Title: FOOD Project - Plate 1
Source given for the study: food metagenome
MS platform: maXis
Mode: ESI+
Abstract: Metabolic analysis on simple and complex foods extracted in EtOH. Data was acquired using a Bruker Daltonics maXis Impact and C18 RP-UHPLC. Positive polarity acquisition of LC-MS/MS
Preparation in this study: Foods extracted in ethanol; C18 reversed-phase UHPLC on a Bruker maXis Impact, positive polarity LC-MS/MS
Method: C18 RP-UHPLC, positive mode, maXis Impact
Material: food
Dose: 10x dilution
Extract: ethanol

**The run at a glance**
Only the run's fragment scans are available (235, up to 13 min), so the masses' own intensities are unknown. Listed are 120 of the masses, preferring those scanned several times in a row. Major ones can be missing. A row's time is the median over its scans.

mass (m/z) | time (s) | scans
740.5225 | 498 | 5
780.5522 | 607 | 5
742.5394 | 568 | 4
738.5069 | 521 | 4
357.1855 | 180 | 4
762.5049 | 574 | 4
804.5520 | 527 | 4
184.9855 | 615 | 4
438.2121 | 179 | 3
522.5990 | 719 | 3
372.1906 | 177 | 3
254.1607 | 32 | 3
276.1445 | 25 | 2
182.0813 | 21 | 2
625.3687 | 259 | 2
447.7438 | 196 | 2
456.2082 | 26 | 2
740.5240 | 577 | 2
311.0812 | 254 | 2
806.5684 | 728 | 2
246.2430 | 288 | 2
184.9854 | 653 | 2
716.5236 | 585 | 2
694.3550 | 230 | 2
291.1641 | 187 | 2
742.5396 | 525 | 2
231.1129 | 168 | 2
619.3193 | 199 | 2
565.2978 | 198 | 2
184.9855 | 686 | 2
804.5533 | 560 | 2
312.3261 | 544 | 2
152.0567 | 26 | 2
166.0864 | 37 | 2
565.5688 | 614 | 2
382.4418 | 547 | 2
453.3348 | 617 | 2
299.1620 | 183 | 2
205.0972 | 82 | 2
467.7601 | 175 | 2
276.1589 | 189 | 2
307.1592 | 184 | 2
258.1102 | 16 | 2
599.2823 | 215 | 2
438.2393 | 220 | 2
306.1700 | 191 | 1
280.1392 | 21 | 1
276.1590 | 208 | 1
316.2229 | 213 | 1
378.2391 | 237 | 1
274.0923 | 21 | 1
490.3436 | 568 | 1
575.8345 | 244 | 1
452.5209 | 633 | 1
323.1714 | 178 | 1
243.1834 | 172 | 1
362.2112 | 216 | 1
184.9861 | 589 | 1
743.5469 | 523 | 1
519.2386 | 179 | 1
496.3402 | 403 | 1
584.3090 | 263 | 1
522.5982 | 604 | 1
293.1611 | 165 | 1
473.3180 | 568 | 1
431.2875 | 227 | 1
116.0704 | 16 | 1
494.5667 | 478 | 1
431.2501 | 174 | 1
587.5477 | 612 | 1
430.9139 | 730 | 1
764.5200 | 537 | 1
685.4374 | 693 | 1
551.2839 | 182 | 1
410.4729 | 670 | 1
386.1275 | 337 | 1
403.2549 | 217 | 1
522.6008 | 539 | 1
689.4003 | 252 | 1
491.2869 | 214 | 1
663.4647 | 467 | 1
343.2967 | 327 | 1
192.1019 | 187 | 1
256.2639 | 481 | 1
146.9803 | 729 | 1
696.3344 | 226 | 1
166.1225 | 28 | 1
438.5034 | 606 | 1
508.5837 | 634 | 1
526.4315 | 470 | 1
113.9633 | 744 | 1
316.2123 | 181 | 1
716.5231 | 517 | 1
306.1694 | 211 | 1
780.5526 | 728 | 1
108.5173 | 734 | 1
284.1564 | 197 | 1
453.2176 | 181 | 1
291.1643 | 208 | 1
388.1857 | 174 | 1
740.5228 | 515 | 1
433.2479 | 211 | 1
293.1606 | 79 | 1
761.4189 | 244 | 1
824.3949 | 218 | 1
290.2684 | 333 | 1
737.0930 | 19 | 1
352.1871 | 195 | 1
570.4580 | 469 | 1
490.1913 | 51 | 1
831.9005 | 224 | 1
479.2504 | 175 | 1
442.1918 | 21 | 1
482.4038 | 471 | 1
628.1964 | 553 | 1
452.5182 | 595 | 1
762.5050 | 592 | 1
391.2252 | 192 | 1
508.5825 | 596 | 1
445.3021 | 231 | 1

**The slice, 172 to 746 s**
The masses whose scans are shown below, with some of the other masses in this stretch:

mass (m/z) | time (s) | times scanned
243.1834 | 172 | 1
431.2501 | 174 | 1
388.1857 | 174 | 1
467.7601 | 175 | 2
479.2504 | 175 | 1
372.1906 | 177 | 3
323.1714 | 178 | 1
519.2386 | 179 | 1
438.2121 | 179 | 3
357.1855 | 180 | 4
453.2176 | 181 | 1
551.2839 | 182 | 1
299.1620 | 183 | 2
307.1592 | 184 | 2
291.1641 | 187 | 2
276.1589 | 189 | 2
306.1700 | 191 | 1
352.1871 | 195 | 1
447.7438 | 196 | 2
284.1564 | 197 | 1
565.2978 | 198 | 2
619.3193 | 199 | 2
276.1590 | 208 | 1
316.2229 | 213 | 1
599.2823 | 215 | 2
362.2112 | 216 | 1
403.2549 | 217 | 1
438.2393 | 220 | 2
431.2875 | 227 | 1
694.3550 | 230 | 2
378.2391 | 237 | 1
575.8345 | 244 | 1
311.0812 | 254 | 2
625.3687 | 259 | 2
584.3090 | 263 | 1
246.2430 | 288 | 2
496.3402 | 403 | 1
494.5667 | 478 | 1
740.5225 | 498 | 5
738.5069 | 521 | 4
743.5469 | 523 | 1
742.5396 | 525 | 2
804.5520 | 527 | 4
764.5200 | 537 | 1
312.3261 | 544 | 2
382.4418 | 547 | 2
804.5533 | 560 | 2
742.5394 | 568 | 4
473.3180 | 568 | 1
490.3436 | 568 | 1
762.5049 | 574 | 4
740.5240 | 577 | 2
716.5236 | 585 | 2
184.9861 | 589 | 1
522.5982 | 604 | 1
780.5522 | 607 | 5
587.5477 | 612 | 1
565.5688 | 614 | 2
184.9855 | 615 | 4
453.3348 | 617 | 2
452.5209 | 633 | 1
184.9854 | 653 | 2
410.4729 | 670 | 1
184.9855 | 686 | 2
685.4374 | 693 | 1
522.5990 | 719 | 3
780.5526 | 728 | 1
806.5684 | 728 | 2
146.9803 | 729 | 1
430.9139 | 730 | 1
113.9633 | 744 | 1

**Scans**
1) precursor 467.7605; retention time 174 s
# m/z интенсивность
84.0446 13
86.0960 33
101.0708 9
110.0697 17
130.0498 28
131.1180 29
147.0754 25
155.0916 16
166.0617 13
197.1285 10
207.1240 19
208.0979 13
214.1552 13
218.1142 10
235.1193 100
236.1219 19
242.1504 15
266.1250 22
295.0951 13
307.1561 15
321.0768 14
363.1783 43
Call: Small ions: 131.1180 C6H15N2O+, 130.0498 C5H8NO3+, 101.0708 C4H9N2O+, 86.0960 C5H12N+, 84.0446 C4H6NO+.

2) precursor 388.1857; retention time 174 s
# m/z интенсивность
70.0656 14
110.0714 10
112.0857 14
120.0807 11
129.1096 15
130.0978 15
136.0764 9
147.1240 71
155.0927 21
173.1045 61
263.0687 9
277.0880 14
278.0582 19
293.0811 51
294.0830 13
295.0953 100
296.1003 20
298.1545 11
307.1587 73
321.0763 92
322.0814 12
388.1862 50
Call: Small ions: 155.0927 C6H11N4O+, 147.1240 C5H15N4O+, 130.0978 C5H12N3O+, 120.0807 C8H10N+, 110.0714 C5H8N3+, 70.0656 C4H8N+.

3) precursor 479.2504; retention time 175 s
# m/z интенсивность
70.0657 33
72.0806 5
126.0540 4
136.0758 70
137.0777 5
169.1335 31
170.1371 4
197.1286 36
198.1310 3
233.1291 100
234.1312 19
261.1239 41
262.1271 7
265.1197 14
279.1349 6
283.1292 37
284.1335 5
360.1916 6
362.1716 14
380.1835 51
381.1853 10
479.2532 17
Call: Ion formula probably C23H35N4O7+. Confidence 0.85.
Assigned peaks:
70.0657 = C4H8N+
72.0806 = C4H10N+
136.0758 = C8H10NO+
169.1335 = C9H17N2O+
197.1286 = C10H17N2O2+
233.1291 = C13H17N2O2+
261.1239 = C14H17N2O3+
283.1292 = C13H19N2O5+
360.1916 = C19H26N3O4+
362.1716 = C18H24N3O5+
479.2532 = precursor
Possible structures for C23H34N4O7 [M+H]+ (probability):
CC(C)C(N)C(=O)N1CCCC1C(=O)NC(Cc1ccc(O)cc1)C(=O)NC(C(=O)O)C(C)O (in silico), p=0.06
COC(=O)C(CO)NC(=O)C(Cc1ccc(O)cc1)NC(=O)C1CCCN1C(=O)C(N)C(C)C (in silico), p=0.04
CC(C)C(NC(=O)C1CCCN1C(=O)C(N)Cc1ccc(O)cc1)C(=O)NC(C(=O)O)C(C)O (in silico), p=0.04
none of these, p=0.86

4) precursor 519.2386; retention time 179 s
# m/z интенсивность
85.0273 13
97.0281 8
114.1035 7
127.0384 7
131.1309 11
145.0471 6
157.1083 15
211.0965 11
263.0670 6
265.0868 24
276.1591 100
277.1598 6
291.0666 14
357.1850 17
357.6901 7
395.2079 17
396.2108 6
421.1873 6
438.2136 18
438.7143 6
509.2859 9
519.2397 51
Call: Mass differences fit C6H10O5 to 357.1850. Small ions: 157.1083 C6H13N4O+, 97.0281 C5H5O2+.

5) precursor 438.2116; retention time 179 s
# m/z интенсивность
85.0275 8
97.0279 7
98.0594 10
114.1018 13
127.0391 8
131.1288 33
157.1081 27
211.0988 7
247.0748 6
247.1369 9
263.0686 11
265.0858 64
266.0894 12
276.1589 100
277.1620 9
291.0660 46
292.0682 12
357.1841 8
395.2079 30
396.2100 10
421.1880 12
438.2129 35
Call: Tentative formulas, best first: C21H29N5NaO4+ 0.10. Mass differences fit C6H10O5 to 276.1589. Small ions: 157.1081 C6H13N4O+, 131.1288 C5H15N4+, 127.0391 C6H7O3+, 97.0279 C5H5O2+.

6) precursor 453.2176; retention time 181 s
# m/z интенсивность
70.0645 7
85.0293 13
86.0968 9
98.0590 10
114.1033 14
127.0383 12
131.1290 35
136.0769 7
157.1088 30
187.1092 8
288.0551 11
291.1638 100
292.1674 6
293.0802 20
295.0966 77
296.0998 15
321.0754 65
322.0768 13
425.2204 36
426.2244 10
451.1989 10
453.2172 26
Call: Mass differences fit C6H10O5 to 291.1638. Small ions: 131.1290 C5H15N4+, 86.0968 C5H12N+, 70.0645 C4H8N+.

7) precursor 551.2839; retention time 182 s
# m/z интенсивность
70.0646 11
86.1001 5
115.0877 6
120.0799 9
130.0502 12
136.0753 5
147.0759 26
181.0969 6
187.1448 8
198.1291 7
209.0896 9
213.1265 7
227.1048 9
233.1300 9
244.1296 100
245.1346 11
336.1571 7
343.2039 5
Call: Small ions: 147.0759 C5H11N2O3+, 136.0753 C8H10NO+, 130.0502 C5H8NO3+, 70.0646 C4H8N+.

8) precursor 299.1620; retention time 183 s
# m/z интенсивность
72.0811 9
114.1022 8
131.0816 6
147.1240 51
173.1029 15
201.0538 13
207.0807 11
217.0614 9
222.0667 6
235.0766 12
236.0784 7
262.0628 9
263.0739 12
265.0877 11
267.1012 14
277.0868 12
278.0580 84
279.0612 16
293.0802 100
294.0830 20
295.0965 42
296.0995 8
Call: Small ions: 147.1240 C5H15N4O+, 131.0816 C5H11N2O2+, 114.1022 C5H12N3+, 72.0811 C4H10N+.

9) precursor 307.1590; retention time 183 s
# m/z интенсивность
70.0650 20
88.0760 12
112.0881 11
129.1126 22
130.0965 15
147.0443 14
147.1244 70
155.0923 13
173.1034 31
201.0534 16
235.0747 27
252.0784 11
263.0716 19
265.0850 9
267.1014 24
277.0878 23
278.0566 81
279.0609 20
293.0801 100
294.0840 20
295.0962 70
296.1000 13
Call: Likely metal adduct ion. Confidence 0.56.

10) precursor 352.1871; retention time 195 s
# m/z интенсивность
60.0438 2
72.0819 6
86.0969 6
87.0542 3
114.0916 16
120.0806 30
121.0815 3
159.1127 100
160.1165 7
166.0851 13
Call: Tentatively Ser-Val-Phe, CC(C)C(NC(=O)C(N)CO)C(=O)NC(Cc1ccccc1)C(=O)O or a related isomer (C17H25N3O5, [M+H]+). Confidence 0.51.
Assigned peaks:
86.0969 = C5H12N+
114.0916 = C6H12NO+
120.0806 = C8H10N+
159.1127 = C7H15N2O2+
Possible structures for C17H25N3O5 [M+H]+ (probability):
Ser-Val-Phe, CC(C)C(NC(=O)C(N)CO)C(=O)NC(Cc1ccccc1)C(=O)O, p=0.19
Val-Ser-Phe, CC(C)C(N)C(=O)NC(CO)C(=O)NC(Cc1ccccc1)C(=O)O, p=0.04
none of these, p=0.77

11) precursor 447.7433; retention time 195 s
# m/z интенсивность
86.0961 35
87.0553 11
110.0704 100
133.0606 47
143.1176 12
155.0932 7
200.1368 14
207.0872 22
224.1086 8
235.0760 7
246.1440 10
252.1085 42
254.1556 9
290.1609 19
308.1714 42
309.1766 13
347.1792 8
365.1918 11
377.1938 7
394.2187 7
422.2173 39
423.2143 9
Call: Small ions: 143.1176 C7H15N2O+, 87.0553 C3H7N2O+, 86.0961 C5H12N+.

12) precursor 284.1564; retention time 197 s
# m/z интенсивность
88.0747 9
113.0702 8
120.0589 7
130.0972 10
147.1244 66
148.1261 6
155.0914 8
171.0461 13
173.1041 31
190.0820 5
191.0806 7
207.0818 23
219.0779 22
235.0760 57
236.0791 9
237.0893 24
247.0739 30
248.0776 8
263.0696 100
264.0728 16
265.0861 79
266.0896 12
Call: Small ions: 147.1244 C5H15N4O+, 130.0972 C5H12N3O+.

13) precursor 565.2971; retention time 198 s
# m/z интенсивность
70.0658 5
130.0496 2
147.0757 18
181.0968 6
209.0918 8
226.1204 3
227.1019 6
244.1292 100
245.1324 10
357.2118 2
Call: Ion formula probably C26H41N6O8+. Confidence 0.83. Class: Polypeptides.
Assigned peaks:
70.0658 = C4H8N+
147.0757 = C5H11N2O3+
181.0968 = C9H13N2O2+
209.0918 = C10H13N2O3+
227.1019 = C10H15N2O4+
244.1292 = C10H18N3O4+

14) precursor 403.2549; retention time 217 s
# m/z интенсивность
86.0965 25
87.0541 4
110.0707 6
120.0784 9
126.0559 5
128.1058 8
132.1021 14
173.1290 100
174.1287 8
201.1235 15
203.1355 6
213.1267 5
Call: Small ions: 132.1021 C6H14NO2+, 110.0707 C5H8N3+, 86.0965 C5H12N+.

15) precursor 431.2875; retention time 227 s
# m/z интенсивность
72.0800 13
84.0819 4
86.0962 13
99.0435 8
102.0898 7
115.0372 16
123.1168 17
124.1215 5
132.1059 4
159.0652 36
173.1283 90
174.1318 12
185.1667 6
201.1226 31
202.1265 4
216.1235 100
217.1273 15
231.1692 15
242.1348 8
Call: Ion formula probably C20H39N4O6+. Confidence 0.51.
Assigned peaks:
72.0800 = C4H10N+
86.0962 = C5H12N+
99.0435 = C5H7O2+
123.1168 = C9H15+
159.0652 = C7H11O4+
173.1283 = C8H17N2O2+
201.1226 = C9H17N2O3+
216.1235 = C10H18NO4+
231.1692 = C11H23N2O3+
242.1348 = C7H20N3O6+

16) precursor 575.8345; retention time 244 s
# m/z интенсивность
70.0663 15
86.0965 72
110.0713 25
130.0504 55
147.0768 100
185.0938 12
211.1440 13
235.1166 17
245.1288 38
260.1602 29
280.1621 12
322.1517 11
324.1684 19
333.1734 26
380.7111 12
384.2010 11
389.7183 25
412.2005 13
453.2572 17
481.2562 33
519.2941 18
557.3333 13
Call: Small ions: 147.0768 C5H11N2O3+, 110.0713 C5H8N3+, 86.0965 C5H12N+.

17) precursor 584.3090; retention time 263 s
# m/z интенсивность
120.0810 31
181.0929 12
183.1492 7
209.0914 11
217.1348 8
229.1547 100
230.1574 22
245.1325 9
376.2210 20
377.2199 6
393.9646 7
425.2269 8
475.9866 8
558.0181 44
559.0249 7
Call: C30H42N5O7+; most likely C30H41N5O7 as [M+H]+. No structure assigned. Confidence 0.86. Class: Polypeptides.
Assigned peaks:
120.0810 = C8H10N+
181.0929 = C4H13N4O4+
183.1492 = C10H19N2O+
209.0914 = C10H13N2O3+
229.1547 = C11H21N2O3+
245.1325 = C19H17+
425.2269 = C21H33N2O7+

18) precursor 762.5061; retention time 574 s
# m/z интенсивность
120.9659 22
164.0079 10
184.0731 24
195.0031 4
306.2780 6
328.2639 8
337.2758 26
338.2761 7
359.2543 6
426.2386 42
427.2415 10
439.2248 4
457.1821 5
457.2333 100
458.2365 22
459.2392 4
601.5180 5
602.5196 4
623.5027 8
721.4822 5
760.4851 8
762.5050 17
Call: C41H74NNaO8P+; most likely C41H74NO8P as [M+Na]+. No structure assigned. Confidence 0.82. Class: Glycerophospholipids.
Assigned peaks:
164.0079 = C2H8NNaO4P+
306.2780 = C20H36NO+
328.2639 = C22H34NO+
337.2758 = C24H35N+•
359.2543 = C21H36NaO3+
439.2248 = C23H36O6P+
721.4822 = C41H70O8P+
762.5050 = precursor

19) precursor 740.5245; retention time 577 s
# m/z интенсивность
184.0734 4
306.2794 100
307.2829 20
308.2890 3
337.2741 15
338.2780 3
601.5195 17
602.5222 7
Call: Elutes with scan 18, and the two masses fit one molecule, C41H74NO8P, as [M+Na]+ there and [M+H]+ here. LNAPE 18:2/N-18:2, CCCCCC=CCC=CCCCCCCCC(=O)NCCOP(=O)(O)OCC(O)COC(=O)CCCCCCCC=CCC=CCCCCC or a close isomer (C41H74NO8P, [M+H]+). Confidence 0.96.
Assigned peaks:
306.2794 = C20H36NO+
337.2741 = C21H37O3+
601.5195 = C39H69O4+
Possible structures for C41H74NO8P [M+H]+ (probability):
LNAPE 18:2/N-18:2, CCCCCC=CCC=CCCCCCCCC(=O)NCCOP(=O)(O)OCC(O)COC(=O)CCCCCCCC=CCC=CCCCCC, p=0.36
none of these, p=0.64

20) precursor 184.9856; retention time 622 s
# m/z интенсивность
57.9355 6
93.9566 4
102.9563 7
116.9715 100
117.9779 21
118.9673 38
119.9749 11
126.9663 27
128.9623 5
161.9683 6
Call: Likely inorganic or metal-containing ion. Confidence 0.80.

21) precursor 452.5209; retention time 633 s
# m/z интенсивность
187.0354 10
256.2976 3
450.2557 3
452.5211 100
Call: Ion formula probably C31H66N+. A better scan would help confirm this.

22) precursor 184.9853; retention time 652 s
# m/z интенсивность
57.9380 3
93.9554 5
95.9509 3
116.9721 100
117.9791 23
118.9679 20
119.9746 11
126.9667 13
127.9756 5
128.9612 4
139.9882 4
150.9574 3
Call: Likely inorganic or metal-containing ion. Confidence 0.80.

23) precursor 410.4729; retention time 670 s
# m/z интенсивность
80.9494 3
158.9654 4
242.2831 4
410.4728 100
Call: The ion is C28H60N+.

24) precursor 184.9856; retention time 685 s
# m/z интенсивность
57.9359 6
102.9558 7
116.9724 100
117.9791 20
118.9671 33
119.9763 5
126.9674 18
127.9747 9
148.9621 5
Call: Likely inorganic or metal-containing ion. Confidence 0.80.

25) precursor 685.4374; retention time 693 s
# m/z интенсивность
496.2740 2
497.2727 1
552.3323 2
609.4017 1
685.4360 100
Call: [M+Na]+ of C42H63O4P, probably Tris(2,4-di-tert-butylphenyl)phosphate, CC(C)(C)c1ccc(OP(=O)(Oc2ccc(C(C)(C)C)cc2C(C)(C)C)Oc2ccc(C(C)(C)C)cc2C(C)(C)C)c(C(C)(C)C)c1. This ion alone may not settle the call. Confidence 0.73.
Assigned peaks:
496.2740 = C30H41O4P+•
552.3323 = C32H50NaO4P+•
685.4360 = precursor

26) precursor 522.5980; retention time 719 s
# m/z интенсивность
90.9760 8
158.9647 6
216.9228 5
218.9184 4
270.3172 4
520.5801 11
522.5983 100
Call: Ion formula probably C36H76N+.

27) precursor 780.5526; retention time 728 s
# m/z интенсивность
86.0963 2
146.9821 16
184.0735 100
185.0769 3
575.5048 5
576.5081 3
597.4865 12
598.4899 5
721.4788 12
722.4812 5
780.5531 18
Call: Ion formula probably C42H80NNaO8P+. Confidence 0.62. Class: Glycerophospholipids.
Assigned peaks:
146.9821 = C2H5NaO4P+
575.5048 = C37H67O4+
721.4788 = C39H71NaO8P+
780.5531 = precursor

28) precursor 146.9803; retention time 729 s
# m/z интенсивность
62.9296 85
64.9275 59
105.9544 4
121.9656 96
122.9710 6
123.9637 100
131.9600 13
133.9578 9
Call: Likely inorganic or metal-containing ion. Confidence 0.80.

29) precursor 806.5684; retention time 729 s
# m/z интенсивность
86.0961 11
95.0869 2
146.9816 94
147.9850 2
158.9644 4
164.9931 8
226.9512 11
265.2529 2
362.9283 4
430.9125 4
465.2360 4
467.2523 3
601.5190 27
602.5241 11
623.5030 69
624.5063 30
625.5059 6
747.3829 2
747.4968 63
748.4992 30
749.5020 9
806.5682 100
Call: Ion formula probably C44H82NNaO8P+. Confidence 0.74. Class: Glycerophospholipids.
Assigned peaks:
86.0961 = C5H12N+
146.9816 = C2H5NaO4P+
164.9931 = C2H7NaO5P+
465.2360 = C23H39NaO6P+
601.5190 = C39H69O4+
623.5030 = C41H67O4+
806.5682 = precursor

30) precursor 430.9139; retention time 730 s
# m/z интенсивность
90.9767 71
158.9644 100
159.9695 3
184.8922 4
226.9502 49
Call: Likely salt cluster ion. Confidence 0.84.

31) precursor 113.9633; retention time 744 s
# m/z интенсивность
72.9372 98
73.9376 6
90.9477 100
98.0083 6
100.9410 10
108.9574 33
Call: Likely inorganic or metal-containing ion. Confidence 0.80.

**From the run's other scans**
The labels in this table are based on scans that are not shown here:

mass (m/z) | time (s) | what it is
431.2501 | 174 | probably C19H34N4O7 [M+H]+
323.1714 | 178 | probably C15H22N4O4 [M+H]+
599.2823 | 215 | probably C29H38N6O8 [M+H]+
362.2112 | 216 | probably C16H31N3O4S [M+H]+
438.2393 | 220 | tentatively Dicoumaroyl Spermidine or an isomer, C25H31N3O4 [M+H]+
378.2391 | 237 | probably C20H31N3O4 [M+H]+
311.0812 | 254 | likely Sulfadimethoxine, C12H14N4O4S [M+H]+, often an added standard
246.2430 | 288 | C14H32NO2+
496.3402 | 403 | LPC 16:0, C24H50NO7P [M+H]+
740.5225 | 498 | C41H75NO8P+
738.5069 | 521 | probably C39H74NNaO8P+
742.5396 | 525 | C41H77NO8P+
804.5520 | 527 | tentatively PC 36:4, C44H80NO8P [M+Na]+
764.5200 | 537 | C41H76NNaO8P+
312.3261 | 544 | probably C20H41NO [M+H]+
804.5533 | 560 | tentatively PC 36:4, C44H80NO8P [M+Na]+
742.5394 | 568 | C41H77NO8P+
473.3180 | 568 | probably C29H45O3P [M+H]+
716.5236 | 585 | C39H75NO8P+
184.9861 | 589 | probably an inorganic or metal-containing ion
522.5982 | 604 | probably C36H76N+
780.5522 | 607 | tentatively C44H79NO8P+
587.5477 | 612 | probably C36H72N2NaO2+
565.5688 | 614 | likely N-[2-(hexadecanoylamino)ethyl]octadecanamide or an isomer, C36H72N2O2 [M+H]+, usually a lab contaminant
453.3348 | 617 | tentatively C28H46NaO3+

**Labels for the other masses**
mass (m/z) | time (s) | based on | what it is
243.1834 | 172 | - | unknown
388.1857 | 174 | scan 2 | unknown
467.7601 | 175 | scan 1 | unknown
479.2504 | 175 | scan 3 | tentatively C23H35N4O7+
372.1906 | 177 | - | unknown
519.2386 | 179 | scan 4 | unknown
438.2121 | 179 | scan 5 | unknown
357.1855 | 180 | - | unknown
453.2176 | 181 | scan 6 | unknown
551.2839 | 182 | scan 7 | unknown
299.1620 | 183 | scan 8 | unknown
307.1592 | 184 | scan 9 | probably a metal adduct ion
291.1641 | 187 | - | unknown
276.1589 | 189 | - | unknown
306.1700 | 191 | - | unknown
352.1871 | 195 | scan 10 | tentatively Ser-Val-Phe or an isomer, C17H25N3O5 [M+H]+
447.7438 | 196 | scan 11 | unknown
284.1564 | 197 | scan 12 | unknown
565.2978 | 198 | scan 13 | tentatively C26H41N6O8+
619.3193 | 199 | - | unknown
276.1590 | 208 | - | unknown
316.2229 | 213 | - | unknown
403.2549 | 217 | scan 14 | unknown
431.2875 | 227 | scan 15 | tentatively C20H39N4O6+
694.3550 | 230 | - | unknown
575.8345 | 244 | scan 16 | unknown
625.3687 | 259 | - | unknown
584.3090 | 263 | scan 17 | probably C30H41N5O7 [M+H]+
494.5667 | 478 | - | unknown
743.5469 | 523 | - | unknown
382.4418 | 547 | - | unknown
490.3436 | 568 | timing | probably [M+NH4]+ of the molecule that gives 473.3180 (C29H45O3P)
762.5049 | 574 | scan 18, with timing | probably [M+Na]+ of the molecule that gives 740.5240 (LNAPE 18:2/N-18:2 or an isomer)
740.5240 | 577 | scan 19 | LNAPE 18:2/N-18:2 or an isomer, C41H74NO8P [M+H]+
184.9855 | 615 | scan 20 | probably an inorganic or metal-containing ion
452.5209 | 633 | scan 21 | tentatively C31H66N+
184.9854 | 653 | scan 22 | probably an inorganic or metal-containing ion
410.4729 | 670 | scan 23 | probably C28H60N+
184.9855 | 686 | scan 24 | probably an inorganic or metal-containing ion
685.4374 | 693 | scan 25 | likely Tris(2,4-di-tert-butylphenyl)phosphate, C42H63O4P [M+Na]+, usually a lab contaminant
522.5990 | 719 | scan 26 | tentatively C36H76N+
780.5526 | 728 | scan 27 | tentatively C42H80NNaO8P+
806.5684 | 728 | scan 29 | tentatively C44H82NNaO8P+
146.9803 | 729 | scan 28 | probably an inorganic or metal-containing ion
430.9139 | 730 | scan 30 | probably a salt cluster ion
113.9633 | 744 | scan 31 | probably an inorganic or metal-containing ion

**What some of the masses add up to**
- At 568 s, 2 masses probably come from one molecule, C29H45O3P: 473.3180 [M+H]+ and 490.3436 [M+NH4]+.
- At 577 s, 2 masses probably come from one molecule, LNAPE 18:2/N-18:2 or an isomer (C41H74NO8P): 740.5240 [M+H]+ and 762.5049 [M+Na]+.